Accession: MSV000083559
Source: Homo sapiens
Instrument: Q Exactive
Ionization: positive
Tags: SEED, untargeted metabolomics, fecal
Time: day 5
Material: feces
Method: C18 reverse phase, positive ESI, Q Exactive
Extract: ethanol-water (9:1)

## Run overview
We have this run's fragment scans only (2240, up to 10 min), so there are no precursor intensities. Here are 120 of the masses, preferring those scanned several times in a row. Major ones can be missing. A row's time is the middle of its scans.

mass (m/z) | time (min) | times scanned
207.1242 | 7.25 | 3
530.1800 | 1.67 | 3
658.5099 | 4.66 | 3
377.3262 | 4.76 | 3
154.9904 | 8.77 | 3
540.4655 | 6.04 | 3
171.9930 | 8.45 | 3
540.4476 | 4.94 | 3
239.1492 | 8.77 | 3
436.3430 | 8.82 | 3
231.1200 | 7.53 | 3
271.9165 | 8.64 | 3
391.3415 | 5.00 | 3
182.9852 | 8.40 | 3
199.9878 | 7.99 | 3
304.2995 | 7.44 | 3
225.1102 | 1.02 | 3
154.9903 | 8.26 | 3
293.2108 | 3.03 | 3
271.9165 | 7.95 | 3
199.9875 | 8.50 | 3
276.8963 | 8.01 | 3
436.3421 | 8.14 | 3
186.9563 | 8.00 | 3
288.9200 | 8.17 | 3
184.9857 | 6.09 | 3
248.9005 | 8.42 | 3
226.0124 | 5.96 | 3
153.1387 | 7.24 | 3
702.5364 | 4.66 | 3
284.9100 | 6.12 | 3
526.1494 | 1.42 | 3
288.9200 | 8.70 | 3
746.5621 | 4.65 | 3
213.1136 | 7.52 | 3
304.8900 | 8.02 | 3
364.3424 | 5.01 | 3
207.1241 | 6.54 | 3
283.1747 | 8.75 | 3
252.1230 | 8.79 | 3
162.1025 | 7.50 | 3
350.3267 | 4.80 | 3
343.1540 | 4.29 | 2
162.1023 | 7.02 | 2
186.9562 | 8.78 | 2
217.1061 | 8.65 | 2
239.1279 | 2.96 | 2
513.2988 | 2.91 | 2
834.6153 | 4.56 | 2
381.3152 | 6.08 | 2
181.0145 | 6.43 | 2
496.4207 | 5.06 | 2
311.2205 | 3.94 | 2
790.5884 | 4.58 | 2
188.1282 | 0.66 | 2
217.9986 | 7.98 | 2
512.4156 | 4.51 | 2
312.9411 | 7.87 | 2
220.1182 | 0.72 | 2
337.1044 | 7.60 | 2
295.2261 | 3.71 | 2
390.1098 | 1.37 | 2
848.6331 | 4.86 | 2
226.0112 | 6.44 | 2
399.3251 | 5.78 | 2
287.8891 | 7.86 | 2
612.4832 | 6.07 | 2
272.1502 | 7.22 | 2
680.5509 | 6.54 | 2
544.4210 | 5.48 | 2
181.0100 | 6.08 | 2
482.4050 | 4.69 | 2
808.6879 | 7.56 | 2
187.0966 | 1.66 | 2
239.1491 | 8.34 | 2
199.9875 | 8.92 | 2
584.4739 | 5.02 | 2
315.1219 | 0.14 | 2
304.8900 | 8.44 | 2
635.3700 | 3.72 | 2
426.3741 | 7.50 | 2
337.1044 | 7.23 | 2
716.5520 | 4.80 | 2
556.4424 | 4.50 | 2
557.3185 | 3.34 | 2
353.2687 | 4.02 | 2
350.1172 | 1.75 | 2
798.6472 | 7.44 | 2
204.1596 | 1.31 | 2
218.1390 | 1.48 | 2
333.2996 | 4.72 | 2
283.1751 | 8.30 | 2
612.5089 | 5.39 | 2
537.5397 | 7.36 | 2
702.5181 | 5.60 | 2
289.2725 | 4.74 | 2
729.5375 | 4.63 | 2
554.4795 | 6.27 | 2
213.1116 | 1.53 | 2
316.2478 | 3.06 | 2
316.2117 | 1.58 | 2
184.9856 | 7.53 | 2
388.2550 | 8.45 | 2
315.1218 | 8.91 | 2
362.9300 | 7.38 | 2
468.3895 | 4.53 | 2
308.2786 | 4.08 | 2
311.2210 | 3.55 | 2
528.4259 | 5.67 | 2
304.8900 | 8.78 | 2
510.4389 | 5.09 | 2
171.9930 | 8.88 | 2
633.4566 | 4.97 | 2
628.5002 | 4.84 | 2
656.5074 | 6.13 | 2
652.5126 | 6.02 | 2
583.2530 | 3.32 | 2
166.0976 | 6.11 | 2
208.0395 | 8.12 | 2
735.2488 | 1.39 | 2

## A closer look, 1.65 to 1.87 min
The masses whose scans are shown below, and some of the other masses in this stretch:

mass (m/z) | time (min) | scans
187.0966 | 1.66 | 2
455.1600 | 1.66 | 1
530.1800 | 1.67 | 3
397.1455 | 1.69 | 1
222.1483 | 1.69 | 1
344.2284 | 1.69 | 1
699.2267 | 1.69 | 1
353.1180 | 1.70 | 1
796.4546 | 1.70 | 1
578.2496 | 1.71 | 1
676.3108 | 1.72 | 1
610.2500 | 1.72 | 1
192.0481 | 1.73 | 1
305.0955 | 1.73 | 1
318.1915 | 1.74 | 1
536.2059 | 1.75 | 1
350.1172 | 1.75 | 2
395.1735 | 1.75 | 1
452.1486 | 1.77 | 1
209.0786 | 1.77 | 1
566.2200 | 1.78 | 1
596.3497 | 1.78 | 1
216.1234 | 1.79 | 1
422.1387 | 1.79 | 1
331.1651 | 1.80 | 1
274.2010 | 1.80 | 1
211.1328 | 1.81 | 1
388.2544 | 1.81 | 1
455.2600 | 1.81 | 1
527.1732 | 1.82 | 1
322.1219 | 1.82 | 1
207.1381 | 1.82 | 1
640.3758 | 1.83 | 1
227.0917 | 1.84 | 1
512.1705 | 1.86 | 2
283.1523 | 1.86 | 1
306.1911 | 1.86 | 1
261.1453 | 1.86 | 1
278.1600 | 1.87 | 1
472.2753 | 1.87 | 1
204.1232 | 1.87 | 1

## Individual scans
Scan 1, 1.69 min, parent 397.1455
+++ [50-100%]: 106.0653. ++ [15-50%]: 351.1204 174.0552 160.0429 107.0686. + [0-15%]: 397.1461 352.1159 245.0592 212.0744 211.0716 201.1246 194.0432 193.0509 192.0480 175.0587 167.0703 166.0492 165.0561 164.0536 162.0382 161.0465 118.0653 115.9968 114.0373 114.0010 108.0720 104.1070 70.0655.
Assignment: Best ion formula, uncertain: C17H26NaO9+. This scan alone may not settle the call. Some main peaks are unassigned, so the spectrum may be mixed.

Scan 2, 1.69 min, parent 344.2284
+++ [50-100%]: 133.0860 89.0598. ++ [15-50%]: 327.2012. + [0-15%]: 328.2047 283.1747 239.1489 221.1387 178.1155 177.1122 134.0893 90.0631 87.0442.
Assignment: heptaethylene glycol, OCCOCCOCCOCCOCCOCCOCCO; C14H30O8, [M+NH4]+. No standard was run. Estimated probability 0.96. Class: Organooxygen compounds.
Fragment ions:
327.2012 C14H31O8+
177.1122 C8H17O4+ from *CCOCCOCCOCCO
133.0860 C6H13O3+ from *CCOCCOCCO
89.0598 C4H9O2+ from *CCOCCO
Candidates for C14H30O8 [M+NH4]+, with the chance of each:
0.96 heptaethylene glycol, OCCOCCOCCOCCOCCOCCOCCO
0.04 none of these

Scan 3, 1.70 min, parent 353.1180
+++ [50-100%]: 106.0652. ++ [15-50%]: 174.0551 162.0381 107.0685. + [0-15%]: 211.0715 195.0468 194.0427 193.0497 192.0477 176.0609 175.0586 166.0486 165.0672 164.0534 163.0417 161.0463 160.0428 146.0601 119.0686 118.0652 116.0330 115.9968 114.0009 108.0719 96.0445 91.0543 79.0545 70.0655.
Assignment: Small ions: 106.0652 C7H8N+, 70.0655 C4H8N+.

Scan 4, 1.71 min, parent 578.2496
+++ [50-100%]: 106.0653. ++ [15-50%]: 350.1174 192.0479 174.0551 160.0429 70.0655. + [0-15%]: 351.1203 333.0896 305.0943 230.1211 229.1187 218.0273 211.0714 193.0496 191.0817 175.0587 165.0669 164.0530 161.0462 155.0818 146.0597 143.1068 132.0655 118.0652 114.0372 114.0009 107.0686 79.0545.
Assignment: Small ions: 106.0653 C7H8N+, 70.0655 C4H8N+. Commonly read as 70.0655 (proline immonium), though other structures fit.

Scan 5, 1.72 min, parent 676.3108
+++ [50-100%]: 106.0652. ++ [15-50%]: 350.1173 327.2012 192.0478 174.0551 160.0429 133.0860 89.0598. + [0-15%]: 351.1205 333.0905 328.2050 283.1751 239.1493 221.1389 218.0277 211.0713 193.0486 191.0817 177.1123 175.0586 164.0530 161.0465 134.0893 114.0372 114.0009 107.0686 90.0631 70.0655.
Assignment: Small ions: 133.0860 C6H13O3+, 106.0652 C7H8N+, 89.0598 C4H9O2+. Commonly read as 133.0860 (polyethylene glycol unit), 89.0598 (polyethylene glycol unit), though other structures fit.

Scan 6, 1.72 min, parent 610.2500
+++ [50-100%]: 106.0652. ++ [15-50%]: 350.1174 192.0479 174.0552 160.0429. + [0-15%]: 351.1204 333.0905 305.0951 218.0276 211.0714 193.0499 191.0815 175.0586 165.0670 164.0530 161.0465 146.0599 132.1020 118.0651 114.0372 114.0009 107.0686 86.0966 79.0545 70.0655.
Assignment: Small ions: 132.1020 C6H14NO2+, 106.0652 C7H8N+.

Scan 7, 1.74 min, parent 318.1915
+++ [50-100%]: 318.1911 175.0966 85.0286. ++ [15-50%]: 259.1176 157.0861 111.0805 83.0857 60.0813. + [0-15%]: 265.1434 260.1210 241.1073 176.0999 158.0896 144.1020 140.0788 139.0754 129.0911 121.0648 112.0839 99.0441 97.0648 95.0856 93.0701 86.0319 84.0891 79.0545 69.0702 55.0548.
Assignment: Tentatively the lipid CAR 8:1;O2 (C15H27NO6, [M+H]+). Estimated probability 0.52.
Fragment ions:
318.1911 precursor
265.1434 C15H21O4+
259.1176 C12H19O6+
241.1073 C12H17O5+
175.0966 C8H15O4+
157.0861 C8H13O3+
144.1020 C7H14NO2+
139.0754 C8H11O2+
129.0911 C7H13O2+
111.0805 C7H11O+
85.0286 C4H5O2+
83.0857 C6H11+
60.0813 C3H10N+

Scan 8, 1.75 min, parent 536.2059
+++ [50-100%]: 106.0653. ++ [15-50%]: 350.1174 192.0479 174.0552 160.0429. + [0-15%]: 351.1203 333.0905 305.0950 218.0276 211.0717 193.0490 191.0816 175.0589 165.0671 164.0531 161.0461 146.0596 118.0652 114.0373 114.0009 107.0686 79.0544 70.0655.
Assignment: C25H34N3O8S+; most likely C25H33N3O8S as [M+H]+. No structure assigned. Estimated probability 0.73. Class: Peptidomimetics.
Fragment ions:
350.1174 C16H20N3O4S+
192.0479 C10H10NOS+
174.0552 C10H8NO2+
164.0531 C9H10NS+
160.0429 C6H10NO2S+
114.0009 C4H4NOS+
106.0653 C7H8N+
70.0655 C4H8N+

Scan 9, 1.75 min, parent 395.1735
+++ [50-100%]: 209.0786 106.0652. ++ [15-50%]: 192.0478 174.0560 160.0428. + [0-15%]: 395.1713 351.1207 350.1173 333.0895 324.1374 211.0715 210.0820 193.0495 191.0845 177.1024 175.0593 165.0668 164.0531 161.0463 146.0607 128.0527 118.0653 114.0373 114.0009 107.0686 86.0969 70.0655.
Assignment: Best ion formula, uncertain: C21H23N4O4+. Estimated probability 0.51.
Fragment ions:
395.1713 precursor
209.0786 C9H11N3O3+•
174.0560 C10H8NO2+
106.0652 C7H8N+

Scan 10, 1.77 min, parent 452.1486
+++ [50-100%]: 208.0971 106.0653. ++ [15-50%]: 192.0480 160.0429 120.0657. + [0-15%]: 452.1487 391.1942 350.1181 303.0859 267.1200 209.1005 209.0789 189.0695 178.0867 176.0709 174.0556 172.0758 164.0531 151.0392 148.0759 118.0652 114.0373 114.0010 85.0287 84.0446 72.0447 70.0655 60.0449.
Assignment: Formula C20H25N3O7S ([M+H]+), rings plus double bonds: 10. No structure assigned.
Fragment ions:
452.1487 precursor
350.1181 C16H20N3O4S+
303.0859 C16H15O6+
208.0971 C11H14NO3+
192.0480 C10H10NOS+
178.0867 C10H12NO2+
176.0709 C10H10NO2+
174.0556 C10H8NO2+
164.0531 C9H10NS+
160.0429 C6H10NO2S+
151.0392 C8H7O3+
148.0759 C9H10NO+
120.0657 C4H10NO3+
118.0652 C8H8N+
114.0373 C5H8NS+
114.0010 C4H4NOS+
106.0653 C7H8N+
85.0287 C4H5O2+
84.0446 C4H6NO+
70.0655 C4H8N+
60.0449 C2H6NO+

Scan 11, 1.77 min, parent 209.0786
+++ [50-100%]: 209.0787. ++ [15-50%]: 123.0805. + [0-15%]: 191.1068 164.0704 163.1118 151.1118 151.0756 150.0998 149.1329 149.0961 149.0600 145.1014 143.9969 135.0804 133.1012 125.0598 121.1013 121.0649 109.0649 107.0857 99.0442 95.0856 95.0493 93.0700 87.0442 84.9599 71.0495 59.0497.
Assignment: C9H14NaO4+; most likely C9H14O4 as [M+Na]+. No structure assigned. Another ion of the same compound would help confirm this. Estimated probability 0.85.
Fragment ions:
209.0787 precursor
151.0756 C9H11O2+
149.0600 C9H9O2+
135.0804 C9H11O+
125.0598 C7H9O2+
123.0805 C8H11O+
121.0649 C8H9O+
109.0649 C7H9O+
107.0857 C8H11+
99.0442 C5H7O2+
95.0856 C7H11+
95.0493 C6H7O+
93.0700 C7H9+
87.0442 C4H7O2+
71.0495 C4H7O+
59.0497 C3H7O+

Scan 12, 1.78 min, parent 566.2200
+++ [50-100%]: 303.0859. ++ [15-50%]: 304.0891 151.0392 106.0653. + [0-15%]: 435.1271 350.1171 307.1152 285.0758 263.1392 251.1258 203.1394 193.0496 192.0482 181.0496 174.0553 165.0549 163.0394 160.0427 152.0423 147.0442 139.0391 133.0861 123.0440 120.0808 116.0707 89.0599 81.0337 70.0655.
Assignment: Best ion formula, uncertain: C27H36NO12+. Estimated probability 0.68.
Fragment ions:
303.0859 C16H15O6+
181.0496 C9H9O4+
174.0553 C10H8NO2+
151.0392 C8H7O3+
139.0391 C7H7O3+
123.0440 C7H7O2+

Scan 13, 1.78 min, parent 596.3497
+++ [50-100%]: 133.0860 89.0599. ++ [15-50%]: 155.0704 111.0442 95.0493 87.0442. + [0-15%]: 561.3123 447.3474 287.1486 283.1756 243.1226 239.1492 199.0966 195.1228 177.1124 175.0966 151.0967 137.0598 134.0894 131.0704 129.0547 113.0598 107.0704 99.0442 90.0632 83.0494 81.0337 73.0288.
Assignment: Small ions: 155.0704 C8H11O3+, 133.0860 C6H13O3+, 131.0704 C6H11O3+, 113.0598 C6H9O2+, 111.0442 C6H7O2+, 95.0493 C6H7O+, 89.0599 C4H9O2+, 87.0442 C4H7O2+, 81.0337 C5H5O+, 73.0288 C3H5O2+. Commonly read as 133.0860 (polyethylene glycol unit), 89.0599 (polyethylene glycol unit), though other structures fit.

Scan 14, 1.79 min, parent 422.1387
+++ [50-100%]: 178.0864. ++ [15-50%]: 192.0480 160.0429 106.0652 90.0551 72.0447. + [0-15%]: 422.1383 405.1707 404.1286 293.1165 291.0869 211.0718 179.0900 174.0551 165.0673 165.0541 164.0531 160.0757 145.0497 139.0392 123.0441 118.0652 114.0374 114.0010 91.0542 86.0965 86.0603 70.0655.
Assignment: C19H24N3O6S+; most likely C19H23N3O6S as [M+H]+. No structure assigned. Estimated probability 0.98. Class: Peptidomimetics.
Fragment ions:
422.1383 precursor
404.1286 C19H22N3O5S+
192.0480 C10H10NOS+
178.0864 C10H12NO2+
174.0551 C10H8NO2+
164.0531 C9H10NS+
160.0757 C10H10NO+
160.0429 C6H10NO2S+
145.0497 C6H9O4+
139.0392 C7H7O3+
123.0441 C7H7O2+
118.0652 C8H8N+
114.0374 C5H8NS+
114.0010 C4H4NOS+
106.0652 C7H8N+
91.0542 C7H7+
90.0551 C3H8NO2+
86.0603 C4H8NO+
72.0447 C3H6NO+
70.0655 C4H8N+
Candidates for C19H23N3O6S [M+H]+, with the chance of each:
0.12 CC1(C)SC2C(NC(=O)C(NCCC(=O)O)c3ccccc3)C(=O)N2C1C(=O)O (in silico)
0.03 CC1(C)SC2C(NC(=O)C(NC(C=O)CO)c3ccccc3)C(=O)N2C1C(=O)O (in silico)
0.85 none of these

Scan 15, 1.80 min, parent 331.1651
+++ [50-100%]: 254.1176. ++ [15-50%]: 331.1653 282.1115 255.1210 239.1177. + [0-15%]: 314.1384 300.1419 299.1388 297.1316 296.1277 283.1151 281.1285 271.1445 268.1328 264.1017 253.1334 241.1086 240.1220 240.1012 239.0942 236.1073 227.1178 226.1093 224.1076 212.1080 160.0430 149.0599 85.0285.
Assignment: C18H23N2O4+; most likely C18H22N2O4 as [M+H]+. No structure assigned. Estimated probability 0.82.
Fragment ions:
331.1653 precursor
314.1384 C18H20NO4+
299.1388 C17H19N2O3+
296.1277 C18H18NO3+
282.1115 C17H16NO3+
281.1285 C17H17N2O2+
254.1176 C16H16NO2+
240.1012 C15H14NO2+
239.1177 C15H15N2O+
236.1073 C16H14NO+
224.1076 C15H14NO+
149.0599 C9H9O2+

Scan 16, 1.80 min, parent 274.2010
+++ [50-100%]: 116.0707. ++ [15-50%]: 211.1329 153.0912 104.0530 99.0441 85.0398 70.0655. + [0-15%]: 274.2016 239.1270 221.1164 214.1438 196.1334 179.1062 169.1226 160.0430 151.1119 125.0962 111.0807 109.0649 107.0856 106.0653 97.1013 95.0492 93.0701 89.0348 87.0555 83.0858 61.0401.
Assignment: Best ion formula, uncertain: C14H28NO4+. Estimated probability 0.72.
Fragment ions:
274.2016 precursor
214.1438 C11H20NO3+
211.1329 C12H19O3+
196.1334 C11H18NO2+
179.1062 C11H15O2+
169.1226 C10H17O2+
125.0962 C8H13O+
116.0707 C5H10NO2+
111.0807 C7H11O+
109.0649 C7H9O+
107.0856 C8H11+
106.0653 C7H8N+
99.0441 C5H7O2+
97.1013 C7H13+
95.0492 C6H7O+
93.0701 C7H9+
83.0858 C6H11+
70.0655 C4H8N+

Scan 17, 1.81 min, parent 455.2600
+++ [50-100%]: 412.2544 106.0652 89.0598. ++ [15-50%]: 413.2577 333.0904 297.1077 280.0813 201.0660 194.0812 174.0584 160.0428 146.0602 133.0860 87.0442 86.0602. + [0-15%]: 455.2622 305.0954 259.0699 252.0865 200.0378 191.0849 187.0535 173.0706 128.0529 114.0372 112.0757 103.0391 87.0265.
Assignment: Neutral losses: HNCO to 412.2544. Small ions: 133.0860 C6H13O3+, 112.0757 C6H10NO+, 106.0652 C7H8N+, 103.0391 C4H7O3+, 89.0598 C4H9O2+, 87.0442 C4H7O2+, 86.0602 C4H8NO+. Commonly read as 133.0860 (polyethylene glycol unit), 89.0598 (polyethylene glycol unit), though other structures fit.

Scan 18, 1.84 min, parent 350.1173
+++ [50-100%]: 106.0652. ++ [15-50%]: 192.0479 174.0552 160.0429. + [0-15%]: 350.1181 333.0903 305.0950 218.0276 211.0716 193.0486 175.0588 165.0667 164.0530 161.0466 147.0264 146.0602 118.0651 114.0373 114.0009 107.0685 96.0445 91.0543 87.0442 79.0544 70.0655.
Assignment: [M+H]+ of Ampicillin (C16H19N3O4S); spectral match. CC1(C)SC2C(NC(=O)C(N)c3ccccc3)C(=O)N2C1C(=O)O. (Lactams).
Fragment ions:
350.1181 precursor
305.0950 C15H17N2O3S+
218.0276 C11H8NO2S+
211.0716 C9H11N2O4+
192.0479 C10H10NOS+
174.0552 C10H8NO2+
165.0667 C8H9N2O2+
164.0530 C9H10NS+
160.0429 C6H10NO2S+
147.0264 C9H7S+
146.0602 C9H8NO+
118.0651 C8H8N+
114.0373 C5H8NS+
114.0009 C4H4NOS+
106.0652 C7H8N+ from *C(N)c1ccccc1
96.0445 C5H6NO+
91.0543 C7H7+ benzyl/tropylium
79.0544 C6H7+ from *c1ccccc1
70.0655 C4H8N+

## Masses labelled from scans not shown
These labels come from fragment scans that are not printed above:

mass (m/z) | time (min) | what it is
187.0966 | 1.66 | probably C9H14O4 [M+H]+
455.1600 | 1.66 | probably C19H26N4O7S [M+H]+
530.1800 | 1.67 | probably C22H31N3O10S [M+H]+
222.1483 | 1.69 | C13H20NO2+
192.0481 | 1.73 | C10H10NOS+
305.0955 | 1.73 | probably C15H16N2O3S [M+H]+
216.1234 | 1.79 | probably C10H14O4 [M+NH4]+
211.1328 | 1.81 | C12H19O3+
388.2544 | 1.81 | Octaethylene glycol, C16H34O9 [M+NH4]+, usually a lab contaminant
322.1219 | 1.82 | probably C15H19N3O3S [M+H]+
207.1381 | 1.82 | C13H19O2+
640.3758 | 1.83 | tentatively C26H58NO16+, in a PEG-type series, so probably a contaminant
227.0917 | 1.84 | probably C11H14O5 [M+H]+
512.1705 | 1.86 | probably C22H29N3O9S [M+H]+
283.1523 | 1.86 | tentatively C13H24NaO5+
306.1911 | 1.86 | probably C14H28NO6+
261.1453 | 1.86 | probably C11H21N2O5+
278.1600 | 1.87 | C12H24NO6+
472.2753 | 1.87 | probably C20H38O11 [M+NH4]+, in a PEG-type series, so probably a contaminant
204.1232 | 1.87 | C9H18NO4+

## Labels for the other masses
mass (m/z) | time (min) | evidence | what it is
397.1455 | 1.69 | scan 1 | tentatively C17H26NaO9+ (the spectrum may be mixed)
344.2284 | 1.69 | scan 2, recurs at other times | heptaethylene glycol, C14H30O8 [M+NH4]+, usually a lab contaminant (perhaps background, or a peak's tail)
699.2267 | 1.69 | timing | probably [2M+H]+ of the molecule that gives 350.1172 (putatively Ampicillin)
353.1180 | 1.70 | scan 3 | unassigned
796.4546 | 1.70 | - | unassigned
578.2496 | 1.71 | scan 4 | unassigned
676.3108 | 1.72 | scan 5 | unassigned
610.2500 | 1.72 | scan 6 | unassigned
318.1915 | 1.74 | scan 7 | tentatively CAR 8:1;O2, C15H27NO6 [M+H]+
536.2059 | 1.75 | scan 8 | probably C25H33N3O8S [M+H]+
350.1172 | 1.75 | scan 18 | putatively Ampicillin, C16H19N3O4S [M+H]+
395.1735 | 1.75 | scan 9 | tentatively C21H23N4O4+
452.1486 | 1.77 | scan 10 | probably C20H25N3O7S [M+H]+
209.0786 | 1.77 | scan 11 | probably C9H14O4 [M+Na]+
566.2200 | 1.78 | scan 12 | tentatively C27H36NO12+
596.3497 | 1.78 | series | likely an ethoxylated polymer, in a series with steps of C2H4O
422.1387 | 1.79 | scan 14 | probably C19H23N3O6S [M+H]+
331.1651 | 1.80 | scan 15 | probably C18H22N2O4 [M+H]+
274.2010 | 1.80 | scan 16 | tentatively C14H28NO4+
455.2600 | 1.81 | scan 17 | unassigned
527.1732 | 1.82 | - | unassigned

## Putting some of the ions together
- At 1.75 min, 2 masses probably come from one molecule, putatively Ampicillin (C16H19N3O4S): 350.1172 [M+H]+ and 699.2267 [2M+H]+.